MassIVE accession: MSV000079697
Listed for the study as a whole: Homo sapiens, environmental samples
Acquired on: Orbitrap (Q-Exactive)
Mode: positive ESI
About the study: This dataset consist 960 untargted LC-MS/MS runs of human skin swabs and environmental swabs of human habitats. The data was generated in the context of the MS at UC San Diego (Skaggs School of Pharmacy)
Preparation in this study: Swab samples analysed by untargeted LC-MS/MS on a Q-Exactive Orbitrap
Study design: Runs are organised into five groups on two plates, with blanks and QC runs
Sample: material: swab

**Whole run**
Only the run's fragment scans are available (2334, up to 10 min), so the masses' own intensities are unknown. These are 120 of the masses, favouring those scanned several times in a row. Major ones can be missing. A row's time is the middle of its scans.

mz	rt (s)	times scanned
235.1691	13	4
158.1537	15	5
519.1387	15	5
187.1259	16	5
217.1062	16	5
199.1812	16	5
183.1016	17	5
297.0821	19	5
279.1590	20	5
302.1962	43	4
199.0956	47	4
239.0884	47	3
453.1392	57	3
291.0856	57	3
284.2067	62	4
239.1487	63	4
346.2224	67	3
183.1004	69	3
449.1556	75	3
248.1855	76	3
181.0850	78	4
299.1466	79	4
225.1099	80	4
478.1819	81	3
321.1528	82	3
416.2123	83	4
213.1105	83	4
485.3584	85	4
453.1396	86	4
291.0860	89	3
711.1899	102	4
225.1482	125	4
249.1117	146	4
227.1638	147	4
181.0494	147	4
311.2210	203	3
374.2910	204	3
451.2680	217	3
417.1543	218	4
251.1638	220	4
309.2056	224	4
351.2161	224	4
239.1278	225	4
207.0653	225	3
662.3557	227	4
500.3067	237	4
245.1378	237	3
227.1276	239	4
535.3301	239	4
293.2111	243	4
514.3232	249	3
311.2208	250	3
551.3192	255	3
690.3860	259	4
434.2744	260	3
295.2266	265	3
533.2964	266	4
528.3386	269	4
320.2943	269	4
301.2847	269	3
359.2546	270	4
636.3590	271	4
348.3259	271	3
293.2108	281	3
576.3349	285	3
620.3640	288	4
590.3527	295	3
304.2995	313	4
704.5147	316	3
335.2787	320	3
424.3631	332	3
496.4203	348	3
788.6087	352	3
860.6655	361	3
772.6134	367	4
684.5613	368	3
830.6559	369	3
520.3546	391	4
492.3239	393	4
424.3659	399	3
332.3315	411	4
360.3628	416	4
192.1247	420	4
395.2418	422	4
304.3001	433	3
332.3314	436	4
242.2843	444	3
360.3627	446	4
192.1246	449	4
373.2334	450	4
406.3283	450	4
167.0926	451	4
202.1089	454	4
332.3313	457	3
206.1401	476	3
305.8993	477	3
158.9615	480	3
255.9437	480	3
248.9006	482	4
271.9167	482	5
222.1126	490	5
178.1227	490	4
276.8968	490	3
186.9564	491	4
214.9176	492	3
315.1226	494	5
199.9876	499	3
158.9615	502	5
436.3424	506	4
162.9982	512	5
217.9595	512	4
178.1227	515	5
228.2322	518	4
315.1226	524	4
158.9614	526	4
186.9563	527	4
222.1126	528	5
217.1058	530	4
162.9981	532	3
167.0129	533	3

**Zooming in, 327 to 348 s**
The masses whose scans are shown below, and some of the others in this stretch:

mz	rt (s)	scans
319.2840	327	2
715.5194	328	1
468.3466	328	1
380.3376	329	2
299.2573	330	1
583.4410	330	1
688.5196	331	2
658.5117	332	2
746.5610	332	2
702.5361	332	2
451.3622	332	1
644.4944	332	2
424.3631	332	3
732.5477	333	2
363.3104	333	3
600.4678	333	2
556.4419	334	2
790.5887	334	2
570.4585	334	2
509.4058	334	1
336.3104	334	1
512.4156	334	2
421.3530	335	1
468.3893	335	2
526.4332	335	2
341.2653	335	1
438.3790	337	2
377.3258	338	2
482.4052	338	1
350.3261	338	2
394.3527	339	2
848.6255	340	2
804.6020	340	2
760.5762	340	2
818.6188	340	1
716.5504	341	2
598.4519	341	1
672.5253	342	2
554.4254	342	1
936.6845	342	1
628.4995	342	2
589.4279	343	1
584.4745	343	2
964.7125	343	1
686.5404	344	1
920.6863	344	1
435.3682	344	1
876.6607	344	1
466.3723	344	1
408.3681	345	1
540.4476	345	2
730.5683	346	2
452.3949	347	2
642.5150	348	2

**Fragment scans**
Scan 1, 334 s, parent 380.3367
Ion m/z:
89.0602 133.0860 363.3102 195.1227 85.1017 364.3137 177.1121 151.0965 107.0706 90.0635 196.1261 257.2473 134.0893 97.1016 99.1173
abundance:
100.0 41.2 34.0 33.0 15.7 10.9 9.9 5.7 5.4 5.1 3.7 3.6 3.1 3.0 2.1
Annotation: Likely 3,6,9,12-Tetraoxatetracosan-1-ol, CCCCCCCCCCCCOCCOCCOCCOCCO or a close isomer (C20H42O5, [M+NH4]+).
Fragment ions: 363.3102: C20H43O5+ | 195.1227: C8H19O5+ | 151.0965: C6H15O4+ | 107.0706: C4H11O3+ | 85.1017: C6H13+

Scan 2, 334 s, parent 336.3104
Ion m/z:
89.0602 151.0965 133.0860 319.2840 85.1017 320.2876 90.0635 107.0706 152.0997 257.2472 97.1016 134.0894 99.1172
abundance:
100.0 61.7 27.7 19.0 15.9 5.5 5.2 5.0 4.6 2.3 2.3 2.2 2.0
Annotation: Likely Triethylene Glycol Monododecyl Ether, CCCCCCCCCCCCOCCOCCOCCO or a close isomer (C18H38O4, [M+NH4]+).
Fragment ions: 319.2840: C18H39O4+ | 151.0965: C6H15O4+ | 107.0706: C4H11O3+ | 85.1017: C6H13+

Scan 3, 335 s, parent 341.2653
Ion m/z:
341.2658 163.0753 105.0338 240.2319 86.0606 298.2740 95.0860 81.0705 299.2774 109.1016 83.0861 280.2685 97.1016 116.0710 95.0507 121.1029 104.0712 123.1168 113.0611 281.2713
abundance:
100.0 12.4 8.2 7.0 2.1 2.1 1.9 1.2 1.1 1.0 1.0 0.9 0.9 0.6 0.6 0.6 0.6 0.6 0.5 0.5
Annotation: Appears at about the same time as scan 2, and the two masses fit one molecule, C18H38O4, as [M+NH4]+ there and [M+Na]+ here. That would make the ion C18H38NaO4+.

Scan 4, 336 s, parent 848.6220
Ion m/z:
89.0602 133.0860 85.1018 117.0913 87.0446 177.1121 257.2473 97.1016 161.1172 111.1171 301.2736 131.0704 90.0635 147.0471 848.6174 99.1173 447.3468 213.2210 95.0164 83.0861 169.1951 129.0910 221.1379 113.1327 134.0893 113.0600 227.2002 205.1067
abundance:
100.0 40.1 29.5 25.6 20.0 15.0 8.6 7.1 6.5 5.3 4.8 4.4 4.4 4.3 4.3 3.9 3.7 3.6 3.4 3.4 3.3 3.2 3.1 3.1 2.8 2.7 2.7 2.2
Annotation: Small ions: 117.0913 C6H13O2+, 111.1171 C8H15+, 97.1016 C7H13+, 89.0602 C4H9O2+, 87.0446 C4H7O2+, 85.1018 C6H13+.

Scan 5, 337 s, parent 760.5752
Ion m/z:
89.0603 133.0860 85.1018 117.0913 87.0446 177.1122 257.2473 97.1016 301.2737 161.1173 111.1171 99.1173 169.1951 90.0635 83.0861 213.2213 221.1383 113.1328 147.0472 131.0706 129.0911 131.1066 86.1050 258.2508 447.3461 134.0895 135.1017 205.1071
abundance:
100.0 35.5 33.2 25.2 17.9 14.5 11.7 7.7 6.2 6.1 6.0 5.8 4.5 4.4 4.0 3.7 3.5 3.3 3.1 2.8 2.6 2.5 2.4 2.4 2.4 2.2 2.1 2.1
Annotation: [M+NH4]+ of C38H78O13; a weak lead is CCCCCCCCCCCCCCOCCOCCOCCOCCOCCOCCOCCOCCOCCOCCOCCOCCO or something close to it. Class: Organooxygen compounds.
Fragment ions: 301.2737: C18H37O3+ | 257.2473: C16H33O2+ | 177.1122: C8H17O4+ | 169.1951: C12H25+ | 161.1173: C8H17O3+ | 117.0913: C6H13O2+ | 111.1171: C8H15+ | 99.1173: C7H15+ | 97.1016: C7H13+ | 89.0603: C4H9O2+ | 87.0446: C4H7O2+ | 85.1018: C6H13+ | 83.0861: C6H11+

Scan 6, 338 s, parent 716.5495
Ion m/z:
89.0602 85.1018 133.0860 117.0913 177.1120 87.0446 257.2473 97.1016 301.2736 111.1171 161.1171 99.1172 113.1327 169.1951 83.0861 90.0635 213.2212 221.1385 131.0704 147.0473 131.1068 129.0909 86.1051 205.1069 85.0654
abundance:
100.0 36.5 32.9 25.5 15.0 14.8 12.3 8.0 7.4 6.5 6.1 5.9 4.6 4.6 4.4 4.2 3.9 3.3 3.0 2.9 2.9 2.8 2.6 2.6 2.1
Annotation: [M+NH4]+ of C36H74O12; a weak lead is CCCCCCCCCCCCCCOCCOCCOCCOCCOCCOCCOCCOCCOCCOCCOCCO or something close to it.
Fragment ions: 301.2736: C18H37O3+ | 257.2473: C16H33O2+ | 177.1120: C8H17O4+ | 169.1951: C12H25+ | 161.1171: C8H17O3+ | 117.0913: C6H13O2+ | 113.1327: C8H17+ | 111.1171: C8H15+ | 99.1172: C7H15+ | 97.1016: C7H13+ | 89.0602: C4H9O2+ | 87.0446: C4H7O2+ | 85.1018: C6H13+ | 83.0861: C6H11+

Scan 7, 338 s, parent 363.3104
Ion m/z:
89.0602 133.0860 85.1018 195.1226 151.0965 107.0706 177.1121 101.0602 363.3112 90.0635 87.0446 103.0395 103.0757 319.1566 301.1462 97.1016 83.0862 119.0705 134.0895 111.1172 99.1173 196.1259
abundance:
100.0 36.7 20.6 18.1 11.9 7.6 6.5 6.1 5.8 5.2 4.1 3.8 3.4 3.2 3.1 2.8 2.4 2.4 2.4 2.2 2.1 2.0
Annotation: Appears at about the same time as scan 1, and together they fit one molecule, C20H42O5, as [M+NH4]+ there and [M+H]+ here. [M+H]+ of C20H42O5; a weak lead is 3,6,9,12-Tetraoxatetracosan-1-ol, CCCCCCCCCCCCOCCOCCOCCOCCO or something close to it.
Candidates for C20H42O5 [M+H]+, with the chance of each: 3,6,9,12-Tetraoxatetracosan-1-ol, CCCCCCCCCCCCOCCOCCOCCOCCO 0.30 | 2-[2-[2-[2-(3-methylundecoxy)ethoxy]ethoxy]ethoxy]ethanol, CCCCCCCCC(C)CCOCCOCCOCCOCCO 0.03 | something else 0.67
Fragment ions: 363.3112: C20H43O5+ (precursor) | 195.1226: C8H19O5+ | 151.0965: C6H15O4+ | 107.0706: C4H11O3+ | 101.0602: C5H9O2+ | 87.0446: C4H7O2+ | 85.1018: C6H13+

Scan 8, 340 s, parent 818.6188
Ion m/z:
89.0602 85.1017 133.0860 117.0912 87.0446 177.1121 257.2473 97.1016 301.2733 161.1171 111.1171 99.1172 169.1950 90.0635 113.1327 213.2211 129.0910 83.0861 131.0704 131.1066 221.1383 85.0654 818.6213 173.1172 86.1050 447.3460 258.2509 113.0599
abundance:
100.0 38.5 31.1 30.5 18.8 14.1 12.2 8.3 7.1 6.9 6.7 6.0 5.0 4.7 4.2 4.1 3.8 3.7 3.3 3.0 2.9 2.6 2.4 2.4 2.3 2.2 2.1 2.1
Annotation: Likely formula C41H84O14 ([M+NH4]+, ion C41H88NO14+).
Candidates for C41H84O14 [M+NH4]+, with the chance of each: CCCCCCCCCCOCC(C)OCC(C)OCC(C)OCC(C)OCC(C)OCCOCCOCCOCCOCCOCCOCCOCCO (in silico) 0.21 | something else 0.79
Fragment ions: 818.6213: C41H88NO14+ (precursor) | 301.2733: C18H37O3+ | 257.2473: C16H33O2+ | 213.2211: C14H29O+ | 177.1121: C8H17O4+ | 169.1950: C12H25+ | 161.1171: C8H17O3+ | 117.0912: C6H13O2+ | 113.1327: C8H17+ | 111.1171: C8H15+ | 99.1172: C7H15+ | 97.1016: C7H13+ | 89.0602: C4H9O2+ | 87.0446: C4H7O2+ | 85.1017: C6H13+

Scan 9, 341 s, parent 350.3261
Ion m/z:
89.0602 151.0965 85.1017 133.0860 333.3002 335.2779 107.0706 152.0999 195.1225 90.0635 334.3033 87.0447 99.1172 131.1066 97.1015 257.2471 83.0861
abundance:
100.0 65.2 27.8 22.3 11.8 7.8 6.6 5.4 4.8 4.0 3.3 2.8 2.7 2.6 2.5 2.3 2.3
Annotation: [M+NH4]+ of C19H40O4; a weak lead is 2-[2-(2-tridecoxyethoxy)ethoxy]ethanol, CCCCCCCCCCCCCOCCOCCOCCO or something close to it. Class: Organooxygen compounds.
Fragment ions: 333.3002: C19H41O4+ | 151.0965: C6H15O4+ | 107.0706: C4H11O3+ | 85.1017: C6H13+

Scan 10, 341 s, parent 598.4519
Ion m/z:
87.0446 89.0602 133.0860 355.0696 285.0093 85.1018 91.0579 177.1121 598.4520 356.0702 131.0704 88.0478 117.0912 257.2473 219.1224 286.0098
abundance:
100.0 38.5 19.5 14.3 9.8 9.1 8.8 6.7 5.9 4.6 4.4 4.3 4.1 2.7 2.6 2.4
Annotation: [M+NH4]+ of C30H60O10; a weak lead is CCCCCCCCCCCCOCCOCCOCCOCCOCCOCCOCCOCCOC(C)=O or something close to it.
Fragment ions: 598.4520: C30H64NO10+ (precursor) | 177.1121: C8H17O4+ | 131.0704: C6H11O3+ | 117.0912: C6H13O2+ | 89.0602: C4H9O2+ | 87.0446: C4H7O2+ | 85.1018: C6H13+

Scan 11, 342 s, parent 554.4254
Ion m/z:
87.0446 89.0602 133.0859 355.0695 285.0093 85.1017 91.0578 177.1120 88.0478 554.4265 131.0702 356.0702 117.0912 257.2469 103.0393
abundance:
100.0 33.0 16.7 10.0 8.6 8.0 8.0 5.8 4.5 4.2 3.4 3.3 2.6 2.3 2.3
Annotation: Likely formula C28H56O9 ([M+NH4]+, ion C28H60NO9+).
Candidates for C28H56O9 [M+NH4]+, with the chance of each: CCCCCCCCCCCCOCCOCCOCCOCCOCCOCCOCCOC(C)=O 0.38 | something else 0.62
Fragment ions: 554.4265: C28H60NO9+ (precursor) | 177.1120: C8H17O4+ | 89.0602: C4H9O2+ | 87.0446: C4H7O2+ | 85.1017: C6H13+

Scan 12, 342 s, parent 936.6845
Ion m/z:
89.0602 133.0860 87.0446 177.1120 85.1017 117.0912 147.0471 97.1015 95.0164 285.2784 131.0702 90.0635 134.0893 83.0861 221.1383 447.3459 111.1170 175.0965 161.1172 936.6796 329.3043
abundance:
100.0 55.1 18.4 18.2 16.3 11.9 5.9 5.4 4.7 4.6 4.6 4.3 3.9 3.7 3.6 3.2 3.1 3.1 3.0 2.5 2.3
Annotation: [M+NH4]+ of C46H94O17; a weak lead is CCCCCCCCCCCCCCOCCOCCOCCOCCOCCOCCOCCOCCOCCOCCOCCOCCOCCOCCOCCOCCO or something close to it.
Candidates for C46H94O17 [M+NH4]+, with the chance of each: CCCCCCCCCCCCCCOCCOCCOCCOCCOCCOCCOCCOCCOCCOCCOCCOCCOCCOCCOCCOCCO 0.41 | something else 0.59
Fragment ions: 936.6796: C46H98NO17+ (precursor) | 285.2784: C18H37O2+ | 177.1120: C8H17O4+ | 131.0702: C6H11O3+ | 117.0912: C6H13O2+ | 97.1015: C7H13+ | 89.0602: C4H9O2+ | 87.0446: C4H7O2+ | 85.1017: C6H13+

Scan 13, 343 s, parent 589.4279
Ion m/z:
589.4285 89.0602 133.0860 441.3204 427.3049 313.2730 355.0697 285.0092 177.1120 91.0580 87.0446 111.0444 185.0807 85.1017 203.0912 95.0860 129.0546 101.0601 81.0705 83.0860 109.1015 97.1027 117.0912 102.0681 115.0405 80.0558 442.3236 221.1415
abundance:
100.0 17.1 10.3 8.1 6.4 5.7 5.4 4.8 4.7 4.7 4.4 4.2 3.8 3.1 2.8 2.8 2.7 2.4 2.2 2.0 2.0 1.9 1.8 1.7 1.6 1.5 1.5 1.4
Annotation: [M+Na]+ of C30H62O9; a weak lead is CCCCCCCCOCCOCCOCCOCCOCCOCCOCCOCCOCCCCCC or something close to it. This ion alone may not settle the call.
Fragment ions: 589.4285: C30H62NaO9+ (precursor) | 441.3204: C23H46NaO6+ | 427.3049: C22H44NaO6+ | 313.2730: C19H37O3+ | 203.0912: C9H15O5+ | 185.0807: C9H13O4+ | 177.1120: C8H17O4+ | 129.0546: C6H9O3+ | 117.0912: C6H13O2+ | 111.0444: C6H7O2+ | 109.1015: C8H13+ | 101.0601: C5H9O2+ | 95.0860: C7H11+ | 89.0602: C4H9O2+ | 87.0446: C4H7O2+ | 85.1017: C6H13+ | 83.0860: C6H11+ | 81.0705: C6H9+

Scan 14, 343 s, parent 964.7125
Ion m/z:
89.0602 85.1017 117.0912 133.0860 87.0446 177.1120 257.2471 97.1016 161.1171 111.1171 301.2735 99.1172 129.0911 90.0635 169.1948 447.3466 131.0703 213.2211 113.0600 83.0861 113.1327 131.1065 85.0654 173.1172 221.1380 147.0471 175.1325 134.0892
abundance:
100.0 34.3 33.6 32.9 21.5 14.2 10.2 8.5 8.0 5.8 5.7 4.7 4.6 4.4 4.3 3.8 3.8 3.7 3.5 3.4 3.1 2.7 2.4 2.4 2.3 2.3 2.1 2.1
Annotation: [M+NH4]+ of C48H98O17; a weak lead is CCCCCCCCCCCCCCCCOCCOCCOCCOCCOCCOCCOCCOCCOCCOCCOCCOCCOCCOCCOCCOCCO or something close to it.
Fragment ions: 301.2735: C18H37O3+ | 257.2471: C16H33O2+ | 177.1120: C8H17O4+ | 169.1948: C12H25+ | 161.1171: C8H17O3+ | 129.0911: C7H13O2+ | 117.0912: C6H13O2+ | 111.1171: C8H15+ | 99.1172: C7H15+ | 97.1016: C7H13+ | 89.0602: C4H9O2+ | 87.0446: C4H7O2+ | 85.1017: C6H13+

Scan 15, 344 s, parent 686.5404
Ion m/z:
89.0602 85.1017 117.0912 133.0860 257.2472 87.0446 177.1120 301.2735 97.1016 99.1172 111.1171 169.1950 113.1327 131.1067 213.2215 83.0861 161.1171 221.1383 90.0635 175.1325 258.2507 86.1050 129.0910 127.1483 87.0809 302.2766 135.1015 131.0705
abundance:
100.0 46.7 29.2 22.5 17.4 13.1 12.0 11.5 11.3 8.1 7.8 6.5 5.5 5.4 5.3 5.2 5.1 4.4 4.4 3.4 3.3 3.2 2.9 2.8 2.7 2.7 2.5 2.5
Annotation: [M+NH4]+ of C35H72O11; a weak lead is CCCCCCCCCCCCCCCOCCOCCOCCOCCOCCOCCOCCOCCOCCOCCO or something close to it.
Fragment ions: 301.2735: C18H37O3+ | 257.2472: C16H33O2+ | 221.1383: C10H21O5+ | 213.2215: C14H29O+ | 177.1120: C8H17O4+ | 169.1950: C12H25+ | 161.1171: C8H17O3+ | 131.1067: C7H15O2+ | 117.0912: C6H13O2+ | 113.1327: C8H17+ | 111.1171: C8H15+ | 99.1172: C7H15+ | 97.1016: C7H13+ | 89.0602: C4H9O2+ | 87.0446: C4H7O2+ | 85.1017: C6H13+ | 83.0861: C6H11+

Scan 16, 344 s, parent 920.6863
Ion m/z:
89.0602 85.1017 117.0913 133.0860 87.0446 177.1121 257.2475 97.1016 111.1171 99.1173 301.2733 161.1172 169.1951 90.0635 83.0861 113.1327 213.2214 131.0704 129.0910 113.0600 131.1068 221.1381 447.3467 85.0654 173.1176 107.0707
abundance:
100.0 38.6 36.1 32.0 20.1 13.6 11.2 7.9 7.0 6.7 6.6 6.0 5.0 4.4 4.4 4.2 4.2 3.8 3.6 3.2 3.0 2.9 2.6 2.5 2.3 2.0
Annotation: [M+NH4]+ of C46H94O16; a weak lead is CCCCCCCCCCCCCCCCOCCOCCOCCOCCOCCOCCOCCOCCOCCOCCOCCOCCOCCOCCOCCO or something close to it. Class: Organooxygen compounds.
Candidates for C46H94O16 [M+NH4]+, with the chance of each: CCCCCCCCCCCCCCCCOCCOCCOCCOCCOCCOCCOCCOCCOCCOCCOCCOCCOCCOCCOCCO 0.37 | something else 0.63
Fragment ions: 301.2733: C18H37O3+ | 257.2475: C16H33O2+ | 213.2214: C14H29O+ | 177.1121: C8H17O4+ | 169.1951: C12H25+ | 161.1172: C8H17O3+ | 117.0913: C6H13O2+ | 113.1327: C8H17+ | 111.1171: C8H15+ | 99.1173: C7H15+ | 97.1016: C7H13+ | 89.0602: C4H9O2+ | 87.0446: C4H7O2+ | 85.1017: C6H13+ | 83.0861: C6H11+

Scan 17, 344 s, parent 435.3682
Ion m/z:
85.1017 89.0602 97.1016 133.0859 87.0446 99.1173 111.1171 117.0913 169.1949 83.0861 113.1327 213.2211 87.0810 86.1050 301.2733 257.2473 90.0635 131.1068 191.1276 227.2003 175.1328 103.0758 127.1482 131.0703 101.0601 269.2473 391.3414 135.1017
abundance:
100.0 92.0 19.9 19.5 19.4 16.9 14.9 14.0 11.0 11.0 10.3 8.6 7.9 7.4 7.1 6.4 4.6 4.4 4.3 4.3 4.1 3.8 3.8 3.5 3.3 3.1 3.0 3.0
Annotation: [M+H]+ of C24H50O6; a weak lead is CCCCCCCCCCCCCCOCCOCCOCCOCCOCCO or something close to it.
Fragment ions: 301.2733: C18H37O3+ | 257.2473: C16H33O2+ | 227.2003: C14H27O2+ | 213.2211: C14H29O+ | 191.1276: C9H19O4+ | 175.1328: C9H19O3+ | 169.1949: C12H25+ | 131.1068: C7H15O2+ | 117.0913: C6H13O2+ | 113.1327: C8H17+ | 111.1171: C8H15+ | 99.1173: C7H15+ | 97.1016: C7H13+ | 87.0810: C5H11O+ | 87.0446: C4H7O2+ | 85.1017: C6H13+ | 83.0861: C6H11+

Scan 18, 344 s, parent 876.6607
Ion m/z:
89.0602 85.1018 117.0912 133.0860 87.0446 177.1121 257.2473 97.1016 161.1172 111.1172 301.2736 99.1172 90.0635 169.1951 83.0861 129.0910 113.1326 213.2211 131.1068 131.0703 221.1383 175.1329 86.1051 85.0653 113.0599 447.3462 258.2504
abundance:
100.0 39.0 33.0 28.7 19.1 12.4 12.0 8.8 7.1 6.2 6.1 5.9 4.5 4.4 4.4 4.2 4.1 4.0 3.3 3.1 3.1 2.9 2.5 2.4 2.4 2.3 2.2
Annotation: [M+NH4]+ of C44H90O15; a weak lead is CCCCCCCCCCCCCCCCOCCOCCOCCOCCOCCOCCOCCOCCOCCOCCOCCOCCOCCOCCO or something close to it.
Candidates for C44H90O15 [M+NH4]+, with the chance of each: CCCCCCCCCCCCCCCCOCCOCCOCCOCCOCCOCCOCCOCCOCCOCCOCCOCCOCCOCCO 0.43 | something else 0.57
Fragment ions: 301.2736: C18H37O3+ | 257.2473: C16H33O2+ | 213.2211: C14H29O+ | 177.1121: C8H17O4+ | 169.1951: C12H25+ | 161.1172: C8H17O3+ | 129.0910: C7H13O2+ | 117.0912: C6H13O2+ | 113.1326: C8H17+ | 111.1172: C8H15+ | 99.1172: C7H15+ | 97.1016: C7H13+ | 89.0602: C4H9O2+ | 87.0446: C4H7O2+ | 85.1018: C6H13+ | 83.0861: C6H11+

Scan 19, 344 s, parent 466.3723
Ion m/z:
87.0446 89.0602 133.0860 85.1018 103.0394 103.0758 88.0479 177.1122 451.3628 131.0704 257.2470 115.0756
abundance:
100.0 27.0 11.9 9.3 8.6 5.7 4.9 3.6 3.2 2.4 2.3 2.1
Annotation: Tentative composition C24H52NO7+.
Candidates for C24H48O7 [M+NH4]+, with the chance of each: CCCCCCCCCCCCCCOCCOCCOCCOCCOCC(=O)O 0.31 | something else 0.69
Fragment ions: 103.0758: C5H11O2+ | 103.0394: C4H7O3+ | 87.0446: C4H7O2+ | 85.1018: C6H13+

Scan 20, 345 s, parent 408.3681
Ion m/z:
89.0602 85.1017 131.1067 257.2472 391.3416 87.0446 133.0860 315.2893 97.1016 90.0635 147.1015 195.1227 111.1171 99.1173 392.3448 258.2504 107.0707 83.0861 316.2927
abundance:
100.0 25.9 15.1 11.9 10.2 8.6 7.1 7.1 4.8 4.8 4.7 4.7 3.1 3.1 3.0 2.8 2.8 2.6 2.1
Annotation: Likely formula C22H46O5 ([M+NH4]+, ion C22H50NO5+).
Candidates for C22H46O5 [M+NH4]+, with the chance of each: CCCCCCCCCCCCOCCOCCOCC(C)OCC(C)O (in silico) 0.05 | 2-[2-[2-(2-tetradecoxyethoxy)ethoxy]ethoxy]ethanol, CCCCCCCCCCCCCCOCCOCCOCCOCCO 0.05 | something else 0.90
Fragment ions: 391.3416: C22H47O5+ | 315.2893: C19H39O3+ | 195.1227: C8H19O5+ | 147.1015: C7H15O3+ | 131.1067: C7H15O2+ | 97.1016: C7H13+ | 87.0446: C4H7O2+ | 85.1017: C6H13+

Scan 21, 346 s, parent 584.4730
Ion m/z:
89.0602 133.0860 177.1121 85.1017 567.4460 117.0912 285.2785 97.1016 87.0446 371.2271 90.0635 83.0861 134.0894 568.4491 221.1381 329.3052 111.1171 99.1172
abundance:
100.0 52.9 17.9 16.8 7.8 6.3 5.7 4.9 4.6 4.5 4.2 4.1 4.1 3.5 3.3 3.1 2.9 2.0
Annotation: Elutes with scan 13, and together they fit one molecule, C30H62O9, as [M+Na]+ there and [M+NH4]+ here. From this scan alone: [M+NH4]+ of C30H62O9; a weak lead is CCCCCCCCCCCCCCOCCOCCOCCOCCOCCOCCOCCOCCO or something close to it.
Fragment ions: 567.4460: C30H63O9+ | 371.2271: C16H35O9+ | 285.2785: C18H37O2+ | 177.1121: C8H17O4+ | 117.0912: C6H13O2+ | 97.1016: C7H13+ | 89.0602: C4H9O2+ | 87.0446: C4H7O2+ | 85.1017: C6H13+ | 83.0861: C6H11+

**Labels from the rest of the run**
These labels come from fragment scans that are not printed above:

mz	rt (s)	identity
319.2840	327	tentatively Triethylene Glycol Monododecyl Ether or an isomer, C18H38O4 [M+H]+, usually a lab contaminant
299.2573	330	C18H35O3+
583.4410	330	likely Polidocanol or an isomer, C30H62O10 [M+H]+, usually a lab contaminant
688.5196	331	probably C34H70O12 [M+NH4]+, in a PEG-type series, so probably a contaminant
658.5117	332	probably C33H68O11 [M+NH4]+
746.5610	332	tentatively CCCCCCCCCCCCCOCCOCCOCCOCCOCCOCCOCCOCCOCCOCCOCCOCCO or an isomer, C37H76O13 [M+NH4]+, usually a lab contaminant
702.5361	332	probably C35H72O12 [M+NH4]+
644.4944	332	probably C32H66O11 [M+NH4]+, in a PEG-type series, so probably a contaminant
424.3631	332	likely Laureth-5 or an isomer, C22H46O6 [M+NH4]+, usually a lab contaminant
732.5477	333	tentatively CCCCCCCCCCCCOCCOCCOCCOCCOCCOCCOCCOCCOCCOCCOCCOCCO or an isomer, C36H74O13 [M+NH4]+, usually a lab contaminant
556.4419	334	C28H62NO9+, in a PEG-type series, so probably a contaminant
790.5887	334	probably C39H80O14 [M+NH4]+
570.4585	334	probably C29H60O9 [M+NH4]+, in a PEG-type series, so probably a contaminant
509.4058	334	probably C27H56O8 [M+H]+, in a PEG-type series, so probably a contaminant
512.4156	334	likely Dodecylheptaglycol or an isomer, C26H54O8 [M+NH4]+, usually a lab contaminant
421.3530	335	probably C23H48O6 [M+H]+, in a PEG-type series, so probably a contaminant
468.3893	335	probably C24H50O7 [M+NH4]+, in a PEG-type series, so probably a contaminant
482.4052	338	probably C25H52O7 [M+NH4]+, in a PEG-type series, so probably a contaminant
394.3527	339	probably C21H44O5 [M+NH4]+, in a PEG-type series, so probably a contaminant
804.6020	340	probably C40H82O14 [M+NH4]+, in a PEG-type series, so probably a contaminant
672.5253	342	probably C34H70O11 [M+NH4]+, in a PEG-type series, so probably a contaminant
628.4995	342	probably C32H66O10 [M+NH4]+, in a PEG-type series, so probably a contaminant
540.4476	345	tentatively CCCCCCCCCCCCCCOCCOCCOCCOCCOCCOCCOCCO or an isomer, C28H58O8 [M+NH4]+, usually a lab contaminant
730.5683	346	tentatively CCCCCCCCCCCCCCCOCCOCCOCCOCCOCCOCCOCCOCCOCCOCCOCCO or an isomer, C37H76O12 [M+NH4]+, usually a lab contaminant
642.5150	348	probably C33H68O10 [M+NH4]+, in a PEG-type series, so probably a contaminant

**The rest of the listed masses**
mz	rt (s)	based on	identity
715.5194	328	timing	probably [M+H]+ of the molecule that gives 732.5477 (C36H74O13), usually a lab contaminant
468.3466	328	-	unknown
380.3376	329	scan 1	likely 3,6,9,12-Tetraoxatetracosan-1-ol or an isomer, C20H42O5 [M+NH4]+, usually a lab contaminant
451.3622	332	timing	probably [M+H]+ of the molecule that gives 468.3893 (C24H50O7), in a PEG-type series, so probably a contaminant
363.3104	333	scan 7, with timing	probably [M+H]+ of the molecule that gives 380.3376 (likely 3,6,9,12-Tetraoxatetracosan-1-ol or an isomer), usually a lab contaminant
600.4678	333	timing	probably [M+NH4]+ of the molecule that gives 583.4410 (likely Polidocanol or an isomer), usually a lab contaminant
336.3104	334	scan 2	likely Triethylene Glycol Monododecyl Ether or an isomer, C18H38O4 [M+NH4]+, usually a lab contaminant
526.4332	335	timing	probably [M+NH4]+ of the molecule that gives 509.4058 (C27H56O8), in a PEG-type series, so probably a contaminant
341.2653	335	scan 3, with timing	probably [M+Na]+ of the molecule that gives 336.3104 (likely Triethylene Glycol Monododecyl Ether or an isomer), usually a lab contaminant
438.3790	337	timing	probably [M+NH4]+ of the molecule that gives 421.3530 (C23H48O6), in a PEG-type series, so probably a contaminant
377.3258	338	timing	probably [M+H]+ of the molecule that gives 394.3527 (C21H44O5), in a PEG-type series, so probably a contaminant
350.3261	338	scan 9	tentatively 2-[2-(2-tridecoxyethoxy)ethoxy]ethanol or an isomer, C19H40O4 [M+NH4]+, usually a lab contaminant
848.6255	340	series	likely an ethoxylated polymer, one of a series with steps of C2H4O
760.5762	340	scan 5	tentatively CCCCCCCCCCCCCCOCCOCCOCCOCCOCCOCCOCCOCCOCCOCCOCCOCCO or an isomer, C38H78O13 [M+NH4]+, usually a lab contaminant
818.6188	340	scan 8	probably C41H84O14 [M+NH4]+, in a PEG-type series, so probably a contaminant
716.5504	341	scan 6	tentatively CCCCCCCCCCCCCCOCCOCCOCCOCCOCCOCCOCCOCCOCCOCCOCCO or an isomer, C36H74O12 [M+NH4]+, usually a lab contaminant
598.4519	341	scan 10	tentatively CCCCCCCCCCCCOCCOCCOCCOCCOCCOCCOCCOCCOC(C)=O or an isomer, C30H60O10 [M+NH4]+, usually a lab contaminant
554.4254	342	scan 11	probably C28H56O9 [M+NH4]+
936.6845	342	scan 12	tentatively CCCCCCCCCCCCCCOCCOCCOCCOCCOCCOCCOCCOCCOCCOCCOCCOCCOCCOCCOCCOCCO or an isomer, C46H94O17 [M+NH4]+, usually a lab contaminant
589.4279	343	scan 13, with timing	tentatively CCCCCCCCOCCOCCOCCOCCOCCOCCOCCOCCOCCCCCC or an isomer, C30H62O9 [M+Na]+, usually a lab contaminant, though it may just be [M+Na]+ of the molecule that gives 584.4745 (tentatively CCCCCCCCCCCCCCOCCOCCOCCOCCOCCOCCOCCOCCO or an isomer), usually a lab contaminant
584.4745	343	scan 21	tentatively CCCCCCCCCCCCCCOCCOCCOCCOCCOCCOCCOCCOCCO or an isomer, C30H62O9 [M+NH4]+, usually a lab contaminant
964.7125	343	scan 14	tentatively CCCCCCCCCCCCCCCCOCCOCCOCCOCCOCCOCCOCCOCCOCCOCCOCCOCCOCCOCCOCCOCCO or an isomer, C48H98O17 [M+NH4]+, usually a lab contaminant
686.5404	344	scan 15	tentatively CCCCCCCCCCCCCCCOCCOCCOCCOCCOCCOCCOCCOCCOCCOCCO or an isomer, C35H72O11 [M+NH4]+, usually a lab contaminant
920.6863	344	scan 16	tentatively CCCCCCCCCCCCCCCCOCCOCCOCCOCCOCCOCCOCCOCCOCCOCCOCCOCCOCCOCCOCCO or an isomer, C46H94O16 [M+NH4]+, usually a lab contaminant
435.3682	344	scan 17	tentatively CCCCCCCCCCCCCCOCCOCCOCCOCCOCCO or an isomer, C24H50O6 [M+H]+, usually a lab contaminant
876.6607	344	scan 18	tentatively CCCCCCCCCCCCCCCCOCCOCCOCCOCCOCCOCCOCCOCCOCCOCCOCCOCCOCCOCCO or an isomer, C44H90O15 [M+NH4]+, usually a lab contaminant
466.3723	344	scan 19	tentatively C24H52NO7+
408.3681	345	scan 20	probably C22H46O5 [M+NH4]+, in a PEG-type series, so probably a contaminant
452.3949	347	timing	probably [M+NH4]+ of the molecule that gives 435.3682 (tentatively CCCCCCCCCCCCCCOCCOCCOCCOCCOCCO or an isomer), usually a lab contaminant

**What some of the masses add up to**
- At 329 s, 2 masses probably come from one molecule, likely 3,6,9,12-Tetraoxatetracosan-1-ol or an isomer (C20H42O5), usually a lab contaminant: 380.3376 [M+NH4]+ and 363.3104 [M+H]+.
- At 330 s, 2 masses probably come from one molecule, likely Polidocanol or an isomer (C30H62O10), usually a lab contaminant: 583.4410 [M+H]+ and 600.4678 [M+NH4]+.
- At 333 s, 2 masses probably come from one molecule, tentatively CCCCCCCCCCCCOCCOCCOCCOCCOCCOCCOCCOCCOCCOCCOCCOCCO or an isomer (C36H74O13), usually a lab contaminant: 732.5477 [M+NH4]+ and 715.5194 [M+H]+.
- At 334 s, 2 masses probably come from one molecule, C27H56O8, in a PEG-type series, so probably a contaminant: 509.4058 [M+H]+ and 526.4332 [M+NH4]+.
- At 334 s, 2 masses probably come from one molecule, likely Triethylene Glycol Monododecyl Ether or an isomer (C18H38O4), usually a lab contaminant: 336.3104 [M+NH4]+ and 341.2653 [M+Na]+.
- At 335 s, 2 masses probably come from one molecule, C23H48O6, in a PEG-type series, so probably a contaminant: 421.3530 [M+H]+ and 438.3790 [M+NH4]+.
- At 335 s, 2 masses probably come from one molecule, C24H50O7, in a PEG-type series, so probably a contaminant: 468.3893 [M+NH4]+ and 451.3622 [M+H]+.
- At 339 s, 2 masses probably come from one molecule, C21H44O5, in a PEG-type series, so probably a contaminant: 394.3527 [M+NH4]+ and 377.3258 [M+H]+.
- At 344 s, 2 masses probably come from one molecule, tentatively CCCCCCCCCCCCCCOCCOCCOCCOCCOCCO or an isomer (C24H50O6), usually a lab contaminant: 435.3682 [M+H]+ and 452.3949 [M+NH4]+.